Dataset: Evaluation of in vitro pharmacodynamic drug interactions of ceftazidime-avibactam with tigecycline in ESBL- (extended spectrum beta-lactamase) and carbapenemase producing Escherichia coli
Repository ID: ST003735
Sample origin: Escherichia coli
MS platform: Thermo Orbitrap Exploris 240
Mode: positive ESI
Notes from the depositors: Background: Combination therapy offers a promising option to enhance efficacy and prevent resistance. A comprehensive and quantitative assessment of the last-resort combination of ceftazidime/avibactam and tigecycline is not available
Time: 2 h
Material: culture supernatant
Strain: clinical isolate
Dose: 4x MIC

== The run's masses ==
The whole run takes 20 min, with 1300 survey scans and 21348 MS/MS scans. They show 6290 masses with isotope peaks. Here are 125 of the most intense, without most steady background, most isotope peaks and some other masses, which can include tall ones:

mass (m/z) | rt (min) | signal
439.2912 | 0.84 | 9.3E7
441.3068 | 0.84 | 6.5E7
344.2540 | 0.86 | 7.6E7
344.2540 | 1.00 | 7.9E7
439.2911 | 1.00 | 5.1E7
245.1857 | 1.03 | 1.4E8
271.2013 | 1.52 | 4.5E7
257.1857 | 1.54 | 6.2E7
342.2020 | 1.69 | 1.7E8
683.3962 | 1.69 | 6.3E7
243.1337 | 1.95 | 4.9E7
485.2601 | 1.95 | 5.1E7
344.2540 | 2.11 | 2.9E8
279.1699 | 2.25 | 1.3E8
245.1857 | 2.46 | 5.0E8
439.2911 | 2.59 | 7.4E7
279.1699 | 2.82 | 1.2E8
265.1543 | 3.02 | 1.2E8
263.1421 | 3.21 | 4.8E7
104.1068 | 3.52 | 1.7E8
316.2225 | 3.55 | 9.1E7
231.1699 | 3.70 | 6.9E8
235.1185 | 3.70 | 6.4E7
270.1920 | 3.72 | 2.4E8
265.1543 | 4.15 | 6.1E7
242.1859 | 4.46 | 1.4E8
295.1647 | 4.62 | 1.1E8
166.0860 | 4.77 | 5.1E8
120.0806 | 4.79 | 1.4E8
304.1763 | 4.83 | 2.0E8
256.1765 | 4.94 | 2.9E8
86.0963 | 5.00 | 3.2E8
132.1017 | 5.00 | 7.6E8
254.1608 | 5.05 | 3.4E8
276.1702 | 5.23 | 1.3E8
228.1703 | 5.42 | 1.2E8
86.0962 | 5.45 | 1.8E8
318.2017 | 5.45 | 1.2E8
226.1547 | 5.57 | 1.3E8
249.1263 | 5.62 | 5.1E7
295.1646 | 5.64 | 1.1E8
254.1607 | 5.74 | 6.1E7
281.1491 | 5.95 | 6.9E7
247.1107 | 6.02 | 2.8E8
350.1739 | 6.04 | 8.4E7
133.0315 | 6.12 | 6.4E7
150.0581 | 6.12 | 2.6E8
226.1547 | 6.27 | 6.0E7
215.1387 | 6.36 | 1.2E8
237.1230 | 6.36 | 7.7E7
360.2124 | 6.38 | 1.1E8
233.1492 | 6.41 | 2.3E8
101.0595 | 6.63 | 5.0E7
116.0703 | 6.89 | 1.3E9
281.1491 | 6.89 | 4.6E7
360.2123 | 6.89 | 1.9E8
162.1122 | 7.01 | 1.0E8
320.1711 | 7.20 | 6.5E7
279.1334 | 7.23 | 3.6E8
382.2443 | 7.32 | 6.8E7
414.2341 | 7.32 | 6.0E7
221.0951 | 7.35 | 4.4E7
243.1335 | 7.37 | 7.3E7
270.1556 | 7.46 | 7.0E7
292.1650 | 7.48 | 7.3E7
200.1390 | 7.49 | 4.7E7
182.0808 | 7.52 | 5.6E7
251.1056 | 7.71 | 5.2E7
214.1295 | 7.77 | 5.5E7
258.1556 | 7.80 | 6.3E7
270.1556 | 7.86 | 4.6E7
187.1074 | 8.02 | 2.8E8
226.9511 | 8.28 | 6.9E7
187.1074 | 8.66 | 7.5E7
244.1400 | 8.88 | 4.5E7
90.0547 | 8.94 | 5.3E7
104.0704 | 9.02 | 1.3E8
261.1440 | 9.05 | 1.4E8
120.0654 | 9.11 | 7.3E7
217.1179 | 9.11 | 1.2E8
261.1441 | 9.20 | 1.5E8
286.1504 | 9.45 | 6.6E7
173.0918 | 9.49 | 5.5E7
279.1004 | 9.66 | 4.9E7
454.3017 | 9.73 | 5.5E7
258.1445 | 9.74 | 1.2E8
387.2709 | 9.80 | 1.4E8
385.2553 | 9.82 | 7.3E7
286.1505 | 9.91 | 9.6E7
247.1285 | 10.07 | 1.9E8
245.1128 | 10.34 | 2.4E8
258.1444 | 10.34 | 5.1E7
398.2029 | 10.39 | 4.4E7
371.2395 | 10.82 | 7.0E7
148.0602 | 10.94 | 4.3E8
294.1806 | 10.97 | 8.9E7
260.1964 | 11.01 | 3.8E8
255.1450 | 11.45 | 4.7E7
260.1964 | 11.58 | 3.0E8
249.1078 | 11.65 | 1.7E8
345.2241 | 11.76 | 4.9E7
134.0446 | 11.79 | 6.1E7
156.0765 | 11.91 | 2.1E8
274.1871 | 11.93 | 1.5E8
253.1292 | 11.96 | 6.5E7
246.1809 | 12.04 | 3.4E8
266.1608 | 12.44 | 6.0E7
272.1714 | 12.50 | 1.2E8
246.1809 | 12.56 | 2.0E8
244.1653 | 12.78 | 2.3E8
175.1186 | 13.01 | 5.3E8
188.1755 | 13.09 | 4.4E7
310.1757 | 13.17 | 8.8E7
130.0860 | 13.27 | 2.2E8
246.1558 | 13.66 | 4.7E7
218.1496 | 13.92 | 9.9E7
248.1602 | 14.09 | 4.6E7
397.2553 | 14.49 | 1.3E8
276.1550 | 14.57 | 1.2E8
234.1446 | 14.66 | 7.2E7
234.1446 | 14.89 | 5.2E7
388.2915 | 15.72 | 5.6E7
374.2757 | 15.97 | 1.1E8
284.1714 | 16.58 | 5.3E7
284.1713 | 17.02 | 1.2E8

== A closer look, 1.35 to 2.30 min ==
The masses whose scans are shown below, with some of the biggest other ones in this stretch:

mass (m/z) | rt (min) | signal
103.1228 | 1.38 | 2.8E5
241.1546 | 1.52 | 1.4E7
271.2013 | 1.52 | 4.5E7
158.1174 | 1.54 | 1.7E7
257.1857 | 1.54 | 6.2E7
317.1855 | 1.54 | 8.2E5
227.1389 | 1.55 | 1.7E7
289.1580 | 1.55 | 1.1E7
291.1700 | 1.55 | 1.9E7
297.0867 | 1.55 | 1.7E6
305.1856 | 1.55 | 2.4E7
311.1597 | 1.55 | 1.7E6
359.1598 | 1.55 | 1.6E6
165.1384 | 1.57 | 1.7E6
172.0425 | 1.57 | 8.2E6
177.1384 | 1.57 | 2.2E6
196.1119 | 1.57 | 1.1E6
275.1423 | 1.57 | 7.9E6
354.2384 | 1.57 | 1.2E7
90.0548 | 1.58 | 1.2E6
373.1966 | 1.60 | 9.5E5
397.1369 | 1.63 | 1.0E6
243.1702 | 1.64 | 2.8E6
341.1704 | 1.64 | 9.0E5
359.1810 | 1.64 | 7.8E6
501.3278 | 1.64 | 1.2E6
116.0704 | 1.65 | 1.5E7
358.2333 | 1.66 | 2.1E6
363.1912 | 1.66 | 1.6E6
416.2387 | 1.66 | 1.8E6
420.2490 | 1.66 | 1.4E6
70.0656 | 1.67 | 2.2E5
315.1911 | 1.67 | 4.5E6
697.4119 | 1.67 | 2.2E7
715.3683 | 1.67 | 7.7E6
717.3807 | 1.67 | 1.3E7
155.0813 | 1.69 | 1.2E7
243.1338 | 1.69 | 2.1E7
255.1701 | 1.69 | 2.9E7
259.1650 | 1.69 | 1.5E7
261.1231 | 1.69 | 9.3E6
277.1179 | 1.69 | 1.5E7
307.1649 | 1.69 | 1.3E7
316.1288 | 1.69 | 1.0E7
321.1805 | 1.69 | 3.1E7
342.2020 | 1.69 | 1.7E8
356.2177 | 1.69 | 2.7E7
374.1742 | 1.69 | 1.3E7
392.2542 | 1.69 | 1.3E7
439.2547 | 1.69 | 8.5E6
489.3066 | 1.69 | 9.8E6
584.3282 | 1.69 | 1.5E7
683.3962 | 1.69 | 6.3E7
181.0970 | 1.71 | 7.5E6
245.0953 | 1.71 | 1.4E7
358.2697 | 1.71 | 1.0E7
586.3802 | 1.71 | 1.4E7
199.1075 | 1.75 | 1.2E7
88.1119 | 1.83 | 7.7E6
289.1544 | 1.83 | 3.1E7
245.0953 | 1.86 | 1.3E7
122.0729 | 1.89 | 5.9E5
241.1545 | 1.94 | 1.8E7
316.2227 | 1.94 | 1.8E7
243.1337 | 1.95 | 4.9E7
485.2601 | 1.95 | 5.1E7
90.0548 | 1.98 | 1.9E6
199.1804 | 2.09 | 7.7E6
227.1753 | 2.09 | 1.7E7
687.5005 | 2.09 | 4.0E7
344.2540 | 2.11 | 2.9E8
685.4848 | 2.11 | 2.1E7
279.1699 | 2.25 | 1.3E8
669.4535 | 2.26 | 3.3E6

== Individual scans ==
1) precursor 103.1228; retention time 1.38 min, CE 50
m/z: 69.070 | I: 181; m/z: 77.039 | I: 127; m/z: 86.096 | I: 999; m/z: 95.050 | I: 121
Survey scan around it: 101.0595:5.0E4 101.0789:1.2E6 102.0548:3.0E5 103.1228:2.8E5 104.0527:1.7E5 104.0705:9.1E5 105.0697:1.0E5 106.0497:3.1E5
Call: [M+H]+ of C5H14N2, probably Cadaverine, NCCCCCN. (p = 0.86). Likely class: Organonitrogen compounds.
Chance of each structure for C5H14N2 [M+H]+: Cadaverine, NCCCCCN, p=0.86; not listed, p=0.14
Peak assignments: 86.096 C5H12N+ (loss of NH3)

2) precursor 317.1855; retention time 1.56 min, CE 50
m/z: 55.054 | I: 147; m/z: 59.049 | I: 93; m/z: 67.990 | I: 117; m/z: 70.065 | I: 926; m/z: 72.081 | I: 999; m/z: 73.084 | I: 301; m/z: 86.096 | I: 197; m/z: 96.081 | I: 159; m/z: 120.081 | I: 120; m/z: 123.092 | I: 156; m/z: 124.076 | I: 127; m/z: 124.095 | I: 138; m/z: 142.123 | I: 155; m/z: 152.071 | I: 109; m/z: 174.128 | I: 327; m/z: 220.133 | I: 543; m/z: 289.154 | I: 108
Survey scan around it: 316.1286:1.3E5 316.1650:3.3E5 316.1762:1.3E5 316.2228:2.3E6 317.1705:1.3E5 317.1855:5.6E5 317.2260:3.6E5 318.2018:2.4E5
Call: Ion C18H25N2O3+, likely [M+H]+ of C18H24N2O3; structure open. (p = 0.72).
Peak assignments: 289.154 C16H21N2O3+ (loss of C2H4); 220.133 C13H18NO2+ (loss of C5H7NO); 174.128 C12H16N+ (loss of C6H9NO3); 152.071 C8H10NO2+ (loss of C10H15NO); 142.123 C8H16NO+ (loss of C10H9NO2); 124.076 C7H10NO+ (loss of C11H15NO2); 123.092 C7H11N2+ (loss of C11H14O3); 120.081 C8H10N+ (loss of C10H15NO3); 96.081 C6H10N+; 86.096 C5H12N+; 72.081 C4H10N+; 70.065 C4H8N+; 59.049 C3H7O+; 55.054 C4H7+

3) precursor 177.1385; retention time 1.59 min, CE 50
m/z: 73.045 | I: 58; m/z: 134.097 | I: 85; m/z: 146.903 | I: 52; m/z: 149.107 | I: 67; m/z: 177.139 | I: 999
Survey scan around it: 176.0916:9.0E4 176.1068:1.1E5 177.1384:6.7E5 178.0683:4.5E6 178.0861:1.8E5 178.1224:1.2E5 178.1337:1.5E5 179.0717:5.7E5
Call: Ion C11H17N2+, likely [M+H]+ of C11H16N2; structure open. (p = 0.79).
Chance of each structure for C11H16N2 [M+H]+: 1-(3-Methylphenyl)piperazine, Cc1cccc(N2CCNCC2)c1, p=0.28; C=c1[nH]c2c(c1=CC)CN(C)CC2, p=0.04; not listed, p=0.68
Peak assignments: 177.139 C11H17N2+ (precursor); 149.107 C9H13N2+ (loss of C2H4); 134.097 C9H12N+ (loss of C2H5N)

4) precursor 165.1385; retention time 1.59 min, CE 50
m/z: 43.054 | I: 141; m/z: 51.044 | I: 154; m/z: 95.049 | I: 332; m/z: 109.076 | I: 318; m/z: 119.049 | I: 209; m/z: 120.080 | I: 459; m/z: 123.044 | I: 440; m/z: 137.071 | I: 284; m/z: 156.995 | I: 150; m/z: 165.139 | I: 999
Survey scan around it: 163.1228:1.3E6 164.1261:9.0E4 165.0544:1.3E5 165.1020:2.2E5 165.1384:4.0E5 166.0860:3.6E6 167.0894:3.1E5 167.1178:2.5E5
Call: Tentative composition C10H17N2+.

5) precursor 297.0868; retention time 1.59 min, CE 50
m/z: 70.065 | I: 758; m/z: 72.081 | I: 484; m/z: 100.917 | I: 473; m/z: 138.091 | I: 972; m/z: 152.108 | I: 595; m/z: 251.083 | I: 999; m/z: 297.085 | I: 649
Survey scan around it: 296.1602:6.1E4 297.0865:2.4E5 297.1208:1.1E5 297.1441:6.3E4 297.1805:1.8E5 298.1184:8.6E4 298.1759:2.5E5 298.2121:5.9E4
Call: Ion formula C16H13N2O4+; adduct and structure open. This scan alone may not settle the call. The spectrum may be mixed.

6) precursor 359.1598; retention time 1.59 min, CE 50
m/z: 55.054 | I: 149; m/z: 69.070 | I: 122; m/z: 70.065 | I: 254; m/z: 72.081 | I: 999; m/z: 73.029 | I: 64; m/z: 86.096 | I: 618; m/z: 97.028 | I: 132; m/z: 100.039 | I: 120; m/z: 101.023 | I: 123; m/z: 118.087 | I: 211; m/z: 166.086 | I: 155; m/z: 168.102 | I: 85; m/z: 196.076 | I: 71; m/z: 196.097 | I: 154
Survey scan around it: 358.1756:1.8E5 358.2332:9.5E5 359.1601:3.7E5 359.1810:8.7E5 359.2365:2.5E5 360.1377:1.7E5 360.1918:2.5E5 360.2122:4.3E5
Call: Ion C19H23N2O5+, likely [M+H]+ of C19H22N2O5; structure open. This scan alone may not settle the call. (p = 0.89) The spectrum may be mixed.
Peak assignments: 196.097 C10H14NO3+ (loss of C9H9NO2); 196.076 C13H10NO+ (loss of C6H13NO4); 168.102 C9H14NO2+ (loss of C10H9NO3); 166.086 C9H12NO2+ (loss of C10H11NO3); 118.087 C5H12NO2+; 101.023 C4H5O3+; 100.039 C4H6NO2+; 97.028 C5H5O2+; 86.096 C5H12N+; 73.029 C3H5O2+; 72.081 C4H10N+; 70.065 C4H8N+; 69.070 C5H9+; 55.054 C4H7+

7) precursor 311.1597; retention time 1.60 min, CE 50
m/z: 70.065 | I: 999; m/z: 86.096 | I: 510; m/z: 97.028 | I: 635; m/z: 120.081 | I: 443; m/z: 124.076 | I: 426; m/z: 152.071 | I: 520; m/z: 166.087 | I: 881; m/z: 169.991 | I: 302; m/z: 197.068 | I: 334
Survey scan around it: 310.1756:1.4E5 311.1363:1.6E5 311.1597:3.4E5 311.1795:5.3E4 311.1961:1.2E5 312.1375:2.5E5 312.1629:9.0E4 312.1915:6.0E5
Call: Ion C15H23N2O5+, likely [M+H]+ of C15H22N2O5; structure open. (p = 0.84).
Peak assignments: 197.068 C9H11NO4+•; 166.087 C9H12NO2+ (loss of C6H11NO3); 152.071 C8H10NO2+ (loss of C7H13NO3); 124.076 C7H10NO+ (loss of C8H13NO4); 120.081 C8H10N+ (loss of C7H13NO5); 97.028 C5H5O2+; 86.096 C5H12N+; 70.065 C4H8N+

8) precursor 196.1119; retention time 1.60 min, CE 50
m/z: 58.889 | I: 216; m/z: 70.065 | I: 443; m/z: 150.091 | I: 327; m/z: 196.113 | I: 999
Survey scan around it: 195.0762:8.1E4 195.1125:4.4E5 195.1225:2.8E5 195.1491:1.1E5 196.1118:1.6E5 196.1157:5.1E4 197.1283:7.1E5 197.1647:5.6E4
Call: Tentative composition C14H14N+.

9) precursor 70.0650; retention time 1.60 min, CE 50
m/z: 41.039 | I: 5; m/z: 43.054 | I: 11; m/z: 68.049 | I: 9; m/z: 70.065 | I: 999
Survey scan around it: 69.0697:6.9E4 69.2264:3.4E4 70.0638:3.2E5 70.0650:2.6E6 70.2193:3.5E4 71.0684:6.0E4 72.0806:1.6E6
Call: Ion formula C4H8N+; adduct and structure open. (p = 0.99).
Peak assignments: 70.065 C4H8N+ (precursor); 43.054 C3H7+ (loss of HCN); 41.039 C3H5+ (loss of CH3N)

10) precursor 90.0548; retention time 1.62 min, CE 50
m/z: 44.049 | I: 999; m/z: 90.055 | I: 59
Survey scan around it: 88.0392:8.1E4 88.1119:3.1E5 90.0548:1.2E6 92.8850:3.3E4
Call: Ion C3H8NO2+, likely [M+H]+ of C3H7NO2; structure open. (p = 0.83).
Chance of each structure for C3H7NO2 [M+H]+: Alanine, CC(N)C(=O)O, p=0.34; Sarcosine, CNCC(=O)O, p=0.03; beta-Alanine, NCCC(=O)O, p=0.03; not listed, p=0.60
Peak assignments: 90.055 C3H8NO2+ (precursor); 44.049 C2H6N+ (loss of CH2O2)

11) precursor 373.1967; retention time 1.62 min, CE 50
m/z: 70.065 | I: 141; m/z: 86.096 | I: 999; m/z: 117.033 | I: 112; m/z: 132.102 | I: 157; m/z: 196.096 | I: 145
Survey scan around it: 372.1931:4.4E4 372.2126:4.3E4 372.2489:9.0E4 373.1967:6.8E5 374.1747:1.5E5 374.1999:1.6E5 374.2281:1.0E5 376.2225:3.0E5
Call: Tentative composition C17H29N2O7+. (p = 0.52).
Peak assignments: 196.096 C10H14NO3+ (loss of C7H15NO4); 132.102 C6H14NO2+; 117.033 C8H5O+; 86.096 C5H12N+; 70.065 C4H8N+

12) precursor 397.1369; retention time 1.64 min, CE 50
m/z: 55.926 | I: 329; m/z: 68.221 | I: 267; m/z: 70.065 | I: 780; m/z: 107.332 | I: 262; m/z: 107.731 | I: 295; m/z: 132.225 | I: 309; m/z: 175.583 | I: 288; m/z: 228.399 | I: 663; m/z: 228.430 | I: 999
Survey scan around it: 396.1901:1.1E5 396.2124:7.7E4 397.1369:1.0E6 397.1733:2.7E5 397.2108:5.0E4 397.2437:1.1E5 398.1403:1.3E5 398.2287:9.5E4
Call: Tentative composition C16H26KN2O7+. This ion alone may not settle the call. Much of the strong signal is not assigned to this ion.

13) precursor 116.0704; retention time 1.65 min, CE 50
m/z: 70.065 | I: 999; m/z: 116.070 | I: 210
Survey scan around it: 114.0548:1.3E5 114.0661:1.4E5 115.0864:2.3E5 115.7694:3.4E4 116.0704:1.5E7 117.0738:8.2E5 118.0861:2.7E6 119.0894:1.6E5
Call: Ion C5H10NO2+, likely [M+H]+ of C5H9NO2; structure open. (p = 0.80). Likely class: Carboxylic acids and derivatives. This scan alone may not settle the call.
Chance of each structure for C5H9NO2 [M+H]+: Proline, O=C(O)C1CCCN1, p=0.33; not listed, p=0.67
Peak assignments: 116.070 C5H10NO2+ (precursor); 70.065 C4H8N+ (loss of CH2O2)

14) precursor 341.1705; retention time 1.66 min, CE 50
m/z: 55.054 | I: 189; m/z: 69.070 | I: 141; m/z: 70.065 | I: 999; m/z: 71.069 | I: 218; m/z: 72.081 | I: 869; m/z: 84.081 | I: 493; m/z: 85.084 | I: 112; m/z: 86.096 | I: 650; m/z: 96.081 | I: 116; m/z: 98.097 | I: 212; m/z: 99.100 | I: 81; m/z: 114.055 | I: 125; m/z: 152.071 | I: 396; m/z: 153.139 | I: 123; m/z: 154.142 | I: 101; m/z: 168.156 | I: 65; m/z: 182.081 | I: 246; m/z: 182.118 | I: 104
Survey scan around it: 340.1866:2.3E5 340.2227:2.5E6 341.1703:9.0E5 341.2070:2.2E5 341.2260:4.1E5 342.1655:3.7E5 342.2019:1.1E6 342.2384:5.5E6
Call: Tentative composition C16H25N2O6+. (p = 0.70).
Peak assignments: 182.118 C10H16NO2+ (loss of C6H9NO4); 182.081 C9H12NO3+ (loss of C7H13NO3); 153.139 C9H17N2+ (loss of C7H8O6); 152.071 C8H10NO2+ (loss of C8H15NO4); 114.055 C5H8NO2+; 98.097 C6H12N+; 96.081 C6H10N+; 86.096 C5H12N+; 84.081 C5H10N+; 72.081 C4H10N+; 70.065 C4H8N+; 69.070 C5H9+; 55.054 C4H7+

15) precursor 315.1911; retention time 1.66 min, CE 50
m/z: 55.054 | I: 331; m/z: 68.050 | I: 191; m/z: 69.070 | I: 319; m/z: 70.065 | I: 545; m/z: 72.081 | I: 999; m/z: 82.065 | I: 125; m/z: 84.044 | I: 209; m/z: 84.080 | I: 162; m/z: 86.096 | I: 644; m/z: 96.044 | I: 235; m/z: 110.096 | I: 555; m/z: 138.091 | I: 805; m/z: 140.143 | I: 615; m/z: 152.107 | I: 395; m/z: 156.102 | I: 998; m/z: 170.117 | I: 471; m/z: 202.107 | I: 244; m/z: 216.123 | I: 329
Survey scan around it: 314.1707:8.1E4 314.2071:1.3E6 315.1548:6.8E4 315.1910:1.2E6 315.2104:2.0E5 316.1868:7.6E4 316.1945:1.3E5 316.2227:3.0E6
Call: Tentative composition C15H27N2O5+. (p = 0.65).
Peak assignments: 216.123 C10H18NO4+ (loss of C5H9NO); 202.107 C9H16NO4+ (loss of C6H11NO); 170.117 C9H16NO2+ (loss of C6H11NO3); 156.102 C8H14NO2+ (loss of C7H13NO3); 152.107 C9H14NO+ (loss of C6H13NO4); 140.143 C9H18N+ (loss of C6H9NO5); 138.091 C8H12NO+ (loss of C7H15NO4); 110.096 C7H12N+; 96.044 C5H6NO+; 86.096 C5H12N+; 84.080 C5H10N+; 84.044 C4H6NO+; 82.065 C5H8N+; 72.081 C4H10N+; 70.065 C4H8N+; 69.070 C5H9+; 68.050 C4H6N+; 55.054 C4H7+

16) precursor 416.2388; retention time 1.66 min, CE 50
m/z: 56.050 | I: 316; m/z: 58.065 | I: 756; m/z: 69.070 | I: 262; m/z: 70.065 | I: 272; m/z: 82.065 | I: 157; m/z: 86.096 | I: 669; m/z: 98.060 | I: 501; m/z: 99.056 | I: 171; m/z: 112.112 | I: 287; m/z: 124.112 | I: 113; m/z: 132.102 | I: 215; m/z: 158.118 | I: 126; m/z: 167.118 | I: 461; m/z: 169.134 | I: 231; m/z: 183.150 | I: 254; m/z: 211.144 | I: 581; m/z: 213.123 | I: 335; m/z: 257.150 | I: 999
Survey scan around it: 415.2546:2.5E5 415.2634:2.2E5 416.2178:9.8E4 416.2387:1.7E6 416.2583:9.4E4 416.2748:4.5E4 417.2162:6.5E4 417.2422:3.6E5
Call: Tentative composition C19H34N3O7+. (p = 0.55).
Peak assignments: 257.150 C12H21N2O4+ (loss of C7H13NO3); 213.123 C10H17N2O3+; 211.144 C11H19N2O2+; 183.150 C10H19N2O+; 169.134 C9H17N2O+; 167.118 C9H15N2O+; 158.118 C8H16NO2+; 132.102 C6H14NO2+; 124.112 C8H14N+; 112.112 C7H14N+; 99.056 C4H7N2O+; 98.060 C5H8NO+; 86.096 C5H12N+; 82.065 C5H8N+; 70.065 C4H8N+; 69.070 C5H9+; 58.065 C3H8N+; 56.050 C3H6N+

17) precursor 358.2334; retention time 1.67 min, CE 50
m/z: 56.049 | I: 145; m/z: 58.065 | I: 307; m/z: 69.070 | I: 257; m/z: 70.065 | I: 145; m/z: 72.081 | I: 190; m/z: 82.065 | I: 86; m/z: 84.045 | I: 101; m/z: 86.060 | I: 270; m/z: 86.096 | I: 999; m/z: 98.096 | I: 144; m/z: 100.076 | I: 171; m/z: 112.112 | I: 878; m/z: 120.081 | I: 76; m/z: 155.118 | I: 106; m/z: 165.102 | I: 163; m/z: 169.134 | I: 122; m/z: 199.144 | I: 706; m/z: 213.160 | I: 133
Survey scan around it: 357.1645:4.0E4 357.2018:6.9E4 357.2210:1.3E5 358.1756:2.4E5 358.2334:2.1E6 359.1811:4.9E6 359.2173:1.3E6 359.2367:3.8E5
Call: Ion C17H32N3O5+, likely [M+H]+ of C17H31N3O5; structure open. (p = 0.82).
Peak assignments: 213.160 C11H21N2O2+ (loss of C6H11NO3); 199.144 C10H19N2O2+ (loss of C7H13NO3); 169.134 C9H17N2O+ (loss of C8H15NO4); 165.102 C9H13N2O+ (loss of C8H19NO4); 155.118 C8H15N2O+; 120.081 C8H10N+; 112.112 C7H14N+; 100.076 C5H10NO+; 98.096 C6H12N+; 86.096 C5H12N+; 86.060 C4H8NO+; 84.045 C4H6NO+; 82.065 C5H8N+; 72.081 C4H10N+; 70.065 C4H8N+; 69.070 C5H9+; 58.065 C3H8N+; 56.049 C3H6N+

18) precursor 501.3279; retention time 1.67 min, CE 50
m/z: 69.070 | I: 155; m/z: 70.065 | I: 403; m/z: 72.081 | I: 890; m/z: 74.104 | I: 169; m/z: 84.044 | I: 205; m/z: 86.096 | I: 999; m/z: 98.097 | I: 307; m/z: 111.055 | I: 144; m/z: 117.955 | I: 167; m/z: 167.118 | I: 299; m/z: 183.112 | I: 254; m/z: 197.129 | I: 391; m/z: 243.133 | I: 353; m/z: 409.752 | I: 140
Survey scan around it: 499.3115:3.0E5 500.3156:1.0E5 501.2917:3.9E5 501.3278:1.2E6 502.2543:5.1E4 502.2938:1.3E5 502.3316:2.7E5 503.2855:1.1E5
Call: Low-mass fragments fit 167.118 C9H15N2O+, 111.055 C5H7N2O+, 98.097 C6H12N+, 86.096 C5H12N+, 84.044 C4H6NO+, 72.081 C4H10N+, 70.065 C4H8N+, 69.070 C5H9+. Ranked ion formulas (unconfirmed): C24H45N4O7+, score 0.22.

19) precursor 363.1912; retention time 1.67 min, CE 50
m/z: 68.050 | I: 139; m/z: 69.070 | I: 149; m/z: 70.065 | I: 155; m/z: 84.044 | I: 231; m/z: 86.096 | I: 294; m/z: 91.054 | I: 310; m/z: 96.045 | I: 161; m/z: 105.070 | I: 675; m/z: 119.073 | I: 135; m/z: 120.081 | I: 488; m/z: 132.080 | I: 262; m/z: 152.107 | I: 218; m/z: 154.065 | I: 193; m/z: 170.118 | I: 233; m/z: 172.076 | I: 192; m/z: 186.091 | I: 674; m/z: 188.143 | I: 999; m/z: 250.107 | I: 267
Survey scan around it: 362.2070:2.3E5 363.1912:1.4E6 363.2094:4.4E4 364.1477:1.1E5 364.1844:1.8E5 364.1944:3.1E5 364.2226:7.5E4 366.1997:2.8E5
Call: Tentative composition C19H27N2O5+. (p = 0.82).
Peak assignments: 250.107 C13H16NO4+ (loss of C6H11NO); 188.143 C13H18N+ (loss of C6H9NO5); 186.091 C12H12NO+ (loss of C7H15NO4); 172.076 C11H10NO+ (loss of C8H17NO4); 170.118 C9H16NO2+ (loss of C10H11NO3); 154.065 C11H8N+; 152.107 C9H14NO+; 132.080 C9H10N+; 120.081 C8H10N+; 119.073 C8H9N+•; 105.070 C8H9+; 96.045 C5H6NO+; 91.054 C7H7+; 86.096 C5H12N+; 84.044 C4H6NO+; 70.065 C4H8N+; 69.070 C5H9+; 68.050 C4H6N+

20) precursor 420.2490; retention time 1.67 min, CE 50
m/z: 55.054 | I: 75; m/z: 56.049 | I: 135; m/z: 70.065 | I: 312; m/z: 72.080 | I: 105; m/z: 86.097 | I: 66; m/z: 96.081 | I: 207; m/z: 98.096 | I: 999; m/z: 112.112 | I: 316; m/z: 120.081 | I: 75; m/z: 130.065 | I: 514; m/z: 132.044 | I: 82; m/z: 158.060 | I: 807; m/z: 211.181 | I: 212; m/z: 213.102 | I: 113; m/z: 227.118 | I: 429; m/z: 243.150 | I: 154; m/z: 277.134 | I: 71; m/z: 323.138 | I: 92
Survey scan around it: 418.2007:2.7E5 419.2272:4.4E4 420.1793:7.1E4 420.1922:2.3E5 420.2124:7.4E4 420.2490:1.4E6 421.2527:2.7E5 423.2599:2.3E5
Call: Ranked ion formulas (unconfirmed): C22H34N3O5+, score 0.58. The first would be C22H33N3O5 as [M+H]+. Assuming C22H34N3O5+: assigned ions: 243.150 C15H19N2O+, 227.118 C14H15N2O+, 213.102 C13H13N2O+, 211.181 C12H23N2O+, 158.060 C10H8NO+, 132.044 C8H6NO+, 130.065 C9H8N+, 120.081 C8H10N+, 112.112 C7H14N+, 98.096 C6H12N+, 96.081 C6H10N+, 86.097 C5H12N+, 72.080 C4H10N+, 70.065 C4H8N+, 56.049 C3H6N+, 55.054 C4H7+.

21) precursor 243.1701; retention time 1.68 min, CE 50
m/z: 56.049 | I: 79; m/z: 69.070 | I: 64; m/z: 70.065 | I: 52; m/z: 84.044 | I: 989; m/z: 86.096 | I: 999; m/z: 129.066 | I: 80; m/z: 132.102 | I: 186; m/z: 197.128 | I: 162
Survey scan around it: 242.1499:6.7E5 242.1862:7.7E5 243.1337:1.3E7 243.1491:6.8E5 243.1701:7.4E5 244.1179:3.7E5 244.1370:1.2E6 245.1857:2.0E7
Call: Tentative composition C12H23N2O3+. (p = 0.83) The spectrum may be mixed.
Peak assignments: 197.128 C10H17N2O2+ (loss of C2H6O); 132.102 C6H14NO2+ (loss of C6H9NO); 129.066 C5H9N2O2+ (loss of C7H14O); 86.096 C5H12N+ (loss of C7H11NO3); 84.044 C4H6NO+ (loss of C8H17NO2); 70.065 C4H8N+ (loss of C8H15NO3); 69.070 C5H9+ (loss of C7H14N2O3); 56.049 C3H6N+ (loss of C9H17NO3)

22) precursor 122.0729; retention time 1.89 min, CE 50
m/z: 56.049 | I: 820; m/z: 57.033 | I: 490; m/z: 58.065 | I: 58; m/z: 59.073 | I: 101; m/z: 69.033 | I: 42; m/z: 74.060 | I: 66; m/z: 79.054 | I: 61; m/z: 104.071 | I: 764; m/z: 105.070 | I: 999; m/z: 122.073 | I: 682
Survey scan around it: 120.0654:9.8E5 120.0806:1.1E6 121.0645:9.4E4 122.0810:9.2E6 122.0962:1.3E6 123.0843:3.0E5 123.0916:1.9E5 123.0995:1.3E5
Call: Low-mass fragments fit 105.070 C8H9+, 79.054 C6H7+, 58.065 C3H8N+, 57.033 C3H5O+. The spectrum may be mixed.

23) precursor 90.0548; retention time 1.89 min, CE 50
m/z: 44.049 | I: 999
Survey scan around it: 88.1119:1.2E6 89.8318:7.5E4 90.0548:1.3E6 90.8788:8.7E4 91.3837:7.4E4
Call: Ion C3H8NO2+, likely [M+H]+ of C3H7NO2; structure open. (p = 0.83).
Chance of each structure for C3H7NO2 [M+H]+: Alanine, CC(N)C(=O)O, p=0.34; not listed, p=0.66
Peak assignments: 44.049 C2H6N+ (loss of CH2O2)

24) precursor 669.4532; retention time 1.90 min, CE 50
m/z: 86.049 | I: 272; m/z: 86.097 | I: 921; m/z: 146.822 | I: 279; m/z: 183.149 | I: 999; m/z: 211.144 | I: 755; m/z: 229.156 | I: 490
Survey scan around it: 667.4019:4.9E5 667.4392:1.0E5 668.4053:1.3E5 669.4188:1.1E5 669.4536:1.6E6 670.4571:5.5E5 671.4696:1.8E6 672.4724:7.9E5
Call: Tentative composition C33H61N6O8+. This scan alone may not settle the call. (p = 0.71).
Peak assignments: 229.156 C14H19N3+•; 211.144 C11H19N2O2+; 183.149 C10H19N2O+; 86.097 C5H12N+

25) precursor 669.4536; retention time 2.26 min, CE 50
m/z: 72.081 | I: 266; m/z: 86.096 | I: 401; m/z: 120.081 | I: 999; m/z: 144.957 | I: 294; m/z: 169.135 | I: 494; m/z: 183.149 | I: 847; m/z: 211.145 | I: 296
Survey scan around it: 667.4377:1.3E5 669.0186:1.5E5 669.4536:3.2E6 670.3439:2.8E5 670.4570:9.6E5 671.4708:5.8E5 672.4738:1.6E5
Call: Tentative composition C33H61N6O8+. This scan alone may not settle the call. (p = 0.71).
Peak assignments: 211.145 C11H19N2O2+; 183.149 C10H19N2O+; 120.081 C8H10N+; 86.096 C5H12N+; 72.081 C4H10N+

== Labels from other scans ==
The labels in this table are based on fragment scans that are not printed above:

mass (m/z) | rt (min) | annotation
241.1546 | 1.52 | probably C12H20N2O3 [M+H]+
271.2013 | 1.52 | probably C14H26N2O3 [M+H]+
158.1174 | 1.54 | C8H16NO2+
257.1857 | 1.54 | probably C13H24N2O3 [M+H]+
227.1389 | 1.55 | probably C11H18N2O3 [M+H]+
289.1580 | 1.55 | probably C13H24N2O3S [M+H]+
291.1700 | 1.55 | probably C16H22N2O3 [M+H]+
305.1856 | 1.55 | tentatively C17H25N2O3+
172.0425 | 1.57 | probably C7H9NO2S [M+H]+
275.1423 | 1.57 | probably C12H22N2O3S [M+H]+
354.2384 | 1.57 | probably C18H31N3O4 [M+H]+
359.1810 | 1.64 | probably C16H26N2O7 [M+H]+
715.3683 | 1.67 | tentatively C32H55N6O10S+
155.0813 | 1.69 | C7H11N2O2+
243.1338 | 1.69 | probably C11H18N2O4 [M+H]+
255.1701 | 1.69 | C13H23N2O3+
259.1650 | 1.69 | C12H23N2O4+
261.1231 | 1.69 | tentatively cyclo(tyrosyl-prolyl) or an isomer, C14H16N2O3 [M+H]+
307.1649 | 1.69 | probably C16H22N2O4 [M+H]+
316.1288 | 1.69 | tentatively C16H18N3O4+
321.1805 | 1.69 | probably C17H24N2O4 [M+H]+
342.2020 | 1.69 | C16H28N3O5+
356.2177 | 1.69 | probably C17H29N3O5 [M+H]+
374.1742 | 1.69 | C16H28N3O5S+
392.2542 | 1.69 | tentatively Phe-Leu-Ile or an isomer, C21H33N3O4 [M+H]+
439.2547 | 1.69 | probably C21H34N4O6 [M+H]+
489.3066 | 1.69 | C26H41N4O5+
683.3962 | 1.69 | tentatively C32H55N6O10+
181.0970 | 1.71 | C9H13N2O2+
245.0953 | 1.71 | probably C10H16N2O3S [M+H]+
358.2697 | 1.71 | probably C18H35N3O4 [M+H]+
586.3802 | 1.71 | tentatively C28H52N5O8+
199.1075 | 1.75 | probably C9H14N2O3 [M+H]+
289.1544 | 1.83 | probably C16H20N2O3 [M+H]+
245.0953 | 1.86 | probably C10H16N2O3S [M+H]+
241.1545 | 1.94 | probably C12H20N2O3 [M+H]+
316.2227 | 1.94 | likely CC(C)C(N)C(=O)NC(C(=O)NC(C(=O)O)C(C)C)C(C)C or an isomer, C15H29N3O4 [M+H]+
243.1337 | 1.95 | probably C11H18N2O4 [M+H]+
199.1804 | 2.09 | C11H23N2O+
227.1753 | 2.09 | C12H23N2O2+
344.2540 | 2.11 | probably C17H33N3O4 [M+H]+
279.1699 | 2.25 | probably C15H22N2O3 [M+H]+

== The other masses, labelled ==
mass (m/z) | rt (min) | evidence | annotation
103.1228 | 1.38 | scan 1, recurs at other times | likely Cadaverine, C5H14N2 [M+H]+ (perhaps background, or a peak's tail)
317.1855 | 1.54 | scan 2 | probably C18H24N2O3 [M+H]+
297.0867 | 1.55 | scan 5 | probably C16H13N2O4+ (the spectrum may be mixed)
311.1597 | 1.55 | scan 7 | probably C15H22N2O5 [M+H]+
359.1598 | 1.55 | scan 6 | probably C19H22N2O5 [M+H]+ (the spectrum may be mixed)
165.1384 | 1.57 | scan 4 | tentatively C10H17N2+
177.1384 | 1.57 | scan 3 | probably C11H16N2 [M+H]+
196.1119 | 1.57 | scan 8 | tentatively C14H14N+
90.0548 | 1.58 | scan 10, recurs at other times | probably C3H7NO2 [M+H]+ (perhaps background, or a peak's tail)
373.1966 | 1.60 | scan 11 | tentatively C17H29N2O7+
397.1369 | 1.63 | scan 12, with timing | probably [M+K]+ of the molecule that gives 359.1810 (C16H26N2O7)
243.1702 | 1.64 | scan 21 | tentatively C12H23N2O3+ (the spectrum may be mixed)
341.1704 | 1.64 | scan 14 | tentatively C16H25N2O6+
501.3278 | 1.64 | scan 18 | unknown
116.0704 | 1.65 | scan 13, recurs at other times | probably C5H9NO2 [M+H]+ (perhaps background, or a peak's tail)
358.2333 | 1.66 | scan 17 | probably C17H31N3O5 [M+H]+
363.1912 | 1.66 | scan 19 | tentatively C19H27N2O5+
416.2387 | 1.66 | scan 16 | tentatively C19H34N3O7+
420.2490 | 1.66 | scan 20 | unknown
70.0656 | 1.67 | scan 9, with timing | C4H8N+, probably an in-source fragment of the molecule that gives 358.2333 (C17H31N3O5)
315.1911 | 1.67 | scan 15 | tentatively C15H27N2O5+
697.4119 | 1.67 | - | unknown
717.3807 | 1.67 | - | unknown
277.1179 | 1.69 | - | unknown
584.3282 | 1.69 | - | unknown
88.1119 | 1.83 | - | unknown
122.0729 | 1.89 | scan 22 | unknown
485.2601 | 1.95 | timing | probably [2M+H]+ of the molecule that gives 243.1337 (C11H18N2O4)
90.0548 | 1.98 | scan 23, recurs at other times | probably C3H7NO2 [M+H]+ (perhaps background, or a peak's tail)
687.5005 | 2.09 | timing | probably [2M+H]+ of the molecule that gives 344.2540 (C17H33N3O4)
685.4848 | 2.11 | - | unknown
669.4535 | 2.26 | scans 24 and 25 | tentatively C33H61N6O8+

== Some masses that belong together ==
- At 1.64 min, 2 masses probably come from one molecule, C16H26N2O7: 359.1810 [M+H]+ and 397.1369 [M+K]+.
- At 1.66 min, 2 masses probably come from one molecule, C17H31N3O5: 358.2333 [M+H]+ and 70.0656 fragment.
- At 1.95 min, 2 masses probably come from one molecule, C11H18N2O4: 243.1337 [M+H]+ and 485.2601 [2M+H]+.
- At 2.11 min, 2 masses probably come from one molecule, C17H33N3O4: 344.2540 [M+H]+ and 687.5005 [2M+H]+.